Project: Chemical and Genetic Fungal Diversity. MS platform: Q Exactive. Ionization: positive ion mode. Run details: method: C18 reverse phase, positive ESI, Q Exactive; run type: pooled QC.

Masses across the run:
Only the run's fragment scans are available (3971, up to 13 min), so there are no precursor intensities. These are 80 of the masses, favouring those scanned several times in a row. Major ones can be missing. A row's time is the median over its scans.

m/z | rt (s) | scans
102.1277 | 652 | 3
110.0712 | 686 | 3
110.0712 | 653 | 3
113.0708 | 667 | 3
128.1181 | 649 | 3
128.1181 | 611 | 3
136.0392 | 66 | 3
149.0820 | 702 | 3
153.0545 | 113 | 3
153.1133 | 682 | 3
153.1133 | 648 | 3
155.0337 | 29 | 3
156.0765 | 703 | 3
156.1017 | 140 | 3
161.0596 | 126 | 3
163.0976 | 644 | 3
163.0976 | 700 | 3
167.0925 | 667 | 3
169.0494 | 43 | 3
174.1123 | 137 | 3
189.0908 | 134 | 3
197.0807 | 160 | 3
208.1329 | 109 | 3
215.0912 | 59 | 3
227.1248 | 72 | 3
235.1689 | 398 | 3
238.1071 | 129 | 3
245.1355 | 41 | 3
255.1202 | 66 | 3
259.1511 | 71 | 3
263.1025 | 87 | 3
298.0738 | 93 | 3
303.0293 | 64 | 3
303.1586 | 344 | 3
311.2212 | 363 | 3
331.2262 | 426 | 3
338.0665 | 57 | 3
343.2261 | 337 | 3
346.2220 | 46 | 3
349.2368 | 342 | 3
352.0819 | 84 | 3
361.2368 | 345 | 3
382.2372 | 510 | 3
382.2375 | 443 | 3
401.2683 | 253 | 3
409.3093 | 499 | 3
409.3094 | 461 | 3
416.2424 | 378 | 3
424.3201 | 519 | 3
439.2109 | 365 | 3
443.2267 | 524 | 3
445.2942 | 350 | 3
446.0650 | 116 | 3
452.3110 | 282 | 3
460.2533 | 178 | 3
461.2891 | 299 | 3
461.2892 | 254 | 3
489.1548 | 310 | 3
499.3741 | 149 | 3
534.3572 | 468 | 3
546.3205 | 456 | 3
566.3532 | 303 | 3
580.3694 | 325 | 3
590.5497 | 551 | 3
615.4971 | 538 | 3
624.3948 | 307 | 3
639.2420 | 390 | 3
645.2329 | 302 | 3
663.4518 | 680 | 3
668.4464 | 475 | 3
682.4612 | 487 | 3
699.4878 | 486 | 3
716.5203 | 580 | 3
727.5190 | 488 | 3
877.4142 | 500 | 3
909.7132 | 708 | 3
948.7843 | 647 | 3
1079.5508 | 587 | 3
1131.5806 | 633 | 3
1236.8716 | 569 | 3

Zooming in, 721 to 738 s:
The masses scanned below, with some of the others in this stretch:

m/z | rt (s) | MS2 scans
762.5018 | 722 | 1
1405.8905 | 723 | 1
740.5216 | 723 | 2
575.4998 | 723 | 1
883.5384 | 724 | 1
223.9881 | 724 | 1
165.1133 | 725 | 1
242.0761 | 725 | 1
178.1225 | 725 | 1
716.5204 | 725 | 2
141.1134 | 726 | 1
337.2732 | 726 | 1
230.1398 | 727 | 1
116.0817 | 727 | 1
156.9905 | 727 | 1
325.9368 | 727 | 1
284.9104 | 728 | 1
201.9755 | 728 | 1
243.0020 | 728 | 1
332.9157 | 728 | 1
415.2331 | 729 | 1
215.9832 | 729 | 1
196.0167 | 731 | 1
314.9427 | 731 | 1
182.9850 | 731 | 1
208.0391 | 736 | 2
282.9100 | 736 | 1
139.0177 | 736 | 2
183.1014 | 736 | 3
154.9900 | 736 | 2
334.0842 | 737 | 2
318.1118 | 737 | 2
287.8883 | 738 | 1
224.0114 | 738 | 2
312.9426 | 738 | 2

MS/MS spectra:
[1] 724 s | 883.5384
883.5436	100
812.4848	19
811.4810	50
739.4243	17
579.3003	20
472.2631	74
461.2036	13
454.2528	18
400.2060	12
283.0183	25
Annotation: Unknown.

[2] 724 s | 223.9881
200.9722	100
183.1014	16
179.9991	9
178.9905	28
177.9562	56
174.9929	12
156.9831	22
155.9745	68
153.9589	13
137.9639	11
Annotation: Reads as inorganic or metal-containing ion.

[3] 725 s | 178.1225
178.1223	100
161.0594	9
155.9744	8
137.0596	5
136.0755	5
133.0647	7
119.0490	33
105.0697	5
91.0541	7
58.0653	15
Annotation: Likely formula C11H15NO ([M+H]+, ion C11H16NO+).
Fragment ions: 178.1223 precursor | 136.0755 C8H10NO+ (loss of C3H6) | 133.0647 C9H9O+ (loss of C2H7N) | 119.0490 C8H7O+ (loss of C3H9N) | 105.0697 C8H9+ (loss of C3H7NO) | 91.0541 C7H7+ (loss of C4H9NO) | 58.0653 C3H8N+ (loss of C8H8O)

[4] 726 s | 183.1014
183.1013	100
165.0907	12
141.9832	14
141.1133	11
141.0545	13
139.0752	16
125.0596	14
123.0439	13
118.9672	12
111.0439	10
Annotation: Likely formula C10H14O3 ([M+H]+, ion C10H15O3+).
Fragment ions: 183.1013 precursor | 165.0907 C10H13O2+ (loss of H2O) | 141.0545 C7H9O3+ (loss of C3H6) | 139.0752 C8H11O2+ (loss of C2H4O) | 125.0596 C7H9O2+ (loss of C3H6O) | 123.0439 C7H7O2+ (loss of C3H8O) | 111.0439 C6H7O2+ (loss of C4H8O)

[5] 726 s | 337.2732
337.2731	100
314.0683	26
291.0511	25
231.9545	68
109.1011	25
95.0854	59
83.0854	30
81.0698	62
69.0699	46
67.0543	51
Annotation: The ion is C21H37O3+.
Fragment ions: 337.2731 precursor | 109.1011 C8H13+ | 95.0854 C7H11+ | 83.0854 C6H11+ | 81.0698 C6H9+ | 69.0699 C5H9+ | 67.0543 C5H7+

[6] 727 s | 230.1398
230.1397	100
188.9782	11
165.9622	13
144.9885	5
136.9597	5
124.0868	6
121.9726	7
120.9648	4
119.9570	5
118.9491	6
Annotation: Tentative composition C12H16N5+. This spectrum alone may not be enough to confirm it.

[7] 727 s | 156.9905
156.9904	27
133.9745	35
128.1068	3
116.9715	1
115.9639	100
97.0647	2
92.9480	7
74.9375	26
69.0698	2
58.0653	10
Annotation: Reads as inorganic or metal-containing ion.

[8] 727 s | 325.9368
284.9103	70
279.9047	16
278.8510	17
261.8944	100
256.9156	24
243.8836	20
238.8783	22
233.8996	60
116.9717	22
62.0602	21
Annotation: Reads as inorganic or metal-containing ion.

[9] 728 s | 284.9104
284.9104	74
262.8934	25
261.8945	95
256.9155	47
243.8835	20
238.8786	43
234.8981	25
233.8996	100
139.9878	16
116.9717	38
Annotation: Reads as inorganic or metal-containing ion.

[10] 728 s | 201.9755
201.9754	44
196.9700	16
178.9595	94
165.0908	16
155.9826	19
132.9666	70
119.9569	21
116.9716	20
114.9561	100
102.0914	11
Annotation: Reads as inorganic or metal-containing ion.

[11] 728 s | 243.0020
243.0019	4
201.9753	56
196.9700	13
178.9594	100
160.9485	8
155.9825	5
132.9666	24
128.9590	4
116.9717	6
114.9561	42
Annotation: Reads as inorganic or metal-containing ion.

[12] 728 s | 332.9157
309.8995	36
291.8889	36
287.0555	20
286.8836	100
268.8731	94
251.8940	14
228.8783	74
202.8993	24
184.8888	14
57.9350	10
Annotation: Reads as inorganic or metal-containing ion.

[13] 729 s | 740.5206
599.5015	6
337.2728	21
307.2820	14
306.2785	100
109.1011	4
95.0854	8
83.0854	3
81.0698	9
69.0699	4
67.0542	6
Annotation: Likely formula C41H74NO8P ([M+H]+, ion C41H75NO8P+). Class: Glycerophospholipids.
Fragment ions: 599.5015 C39H67O4+ (loss of C2H8NO4P) | 337.2728 C21H37O3+ | 306.2785 C20H36NO+ | 109.1011 C8H13+ | 95.0854 C7H11+ | 81.0698 C6H9+ | 67.0542 C5H7+

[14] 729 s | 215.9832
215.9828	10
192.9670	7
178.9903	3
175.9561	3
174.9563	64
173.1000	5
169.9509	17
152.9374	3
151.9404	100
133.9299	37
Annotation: Reads as inorganic or metal-containing ion.

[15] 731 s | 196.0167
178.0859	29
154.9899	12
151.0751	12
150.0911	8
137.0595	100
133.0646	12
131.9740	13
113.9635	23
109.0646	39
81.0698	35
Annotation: Unknown.

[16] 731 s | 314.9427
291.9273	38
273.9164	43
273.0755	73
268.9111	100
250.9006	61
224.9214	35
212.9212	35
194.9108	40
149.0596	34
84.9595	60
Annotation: Reads as inorganic or metal-containing ion.

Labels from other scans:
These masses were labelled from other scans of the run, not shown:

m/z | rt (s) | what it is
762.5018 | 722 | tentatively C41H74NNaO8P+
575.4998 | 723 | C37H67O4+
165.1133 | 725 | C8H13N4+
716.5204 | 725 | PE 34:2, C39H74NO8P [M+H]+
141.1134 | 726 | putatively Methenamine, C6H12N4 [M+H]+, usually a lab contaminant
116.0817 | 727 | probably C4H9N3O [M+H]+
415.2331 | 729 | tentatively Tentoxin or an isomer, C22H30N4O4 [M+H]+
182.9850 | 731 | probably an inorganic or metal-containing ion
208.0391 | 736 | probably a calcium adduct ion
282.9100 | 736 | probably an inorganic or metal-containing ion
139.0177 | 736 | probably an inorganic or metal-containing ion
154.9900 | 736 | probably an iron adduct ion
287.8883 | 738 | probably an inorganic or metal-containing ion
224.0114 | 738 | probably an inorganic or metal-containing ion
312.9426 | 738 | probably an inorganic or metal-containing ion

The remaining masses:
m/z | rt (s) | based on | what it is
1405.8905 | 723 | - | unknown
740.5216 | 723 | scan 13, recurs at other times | probably C41H74NO8P [M+H]+ (perhaps background, or a peak's tail)
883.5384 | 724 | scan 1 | unknown
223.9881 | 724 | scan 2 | probably an inorganic or metal-containing ion
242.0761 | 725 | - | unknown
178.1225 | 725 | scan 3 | probably C11H15NO [M+H]+
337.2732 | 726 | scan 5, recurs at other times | C21H37O3+ (perhaps background, or a peak's tail)
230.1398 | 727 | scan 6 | tentatively C12H16N5+
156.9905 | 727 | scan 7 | probably an inorganic or metal-containing ion
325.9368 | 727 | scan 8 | probably an inorganic or metal-containing ion
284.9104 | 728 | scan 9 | probably an inorganic or metal-containing ion
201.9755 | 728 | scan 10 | probably an inorganic or metal-containing ion
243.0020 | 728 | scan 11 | probably an inorganic or metal-containing ion
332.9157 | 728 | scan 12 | probably an inorganic or metal-containing ion
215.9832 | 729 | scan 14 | probably an inorganic or metal-containing ion
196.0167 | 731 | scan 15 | unknown
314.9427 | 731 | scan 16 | probably an inorganic or metal-containing ion
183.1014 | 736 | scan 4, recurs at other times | probably C10H14O3 [M+H]+ (perhaps background, or a peak's tail)
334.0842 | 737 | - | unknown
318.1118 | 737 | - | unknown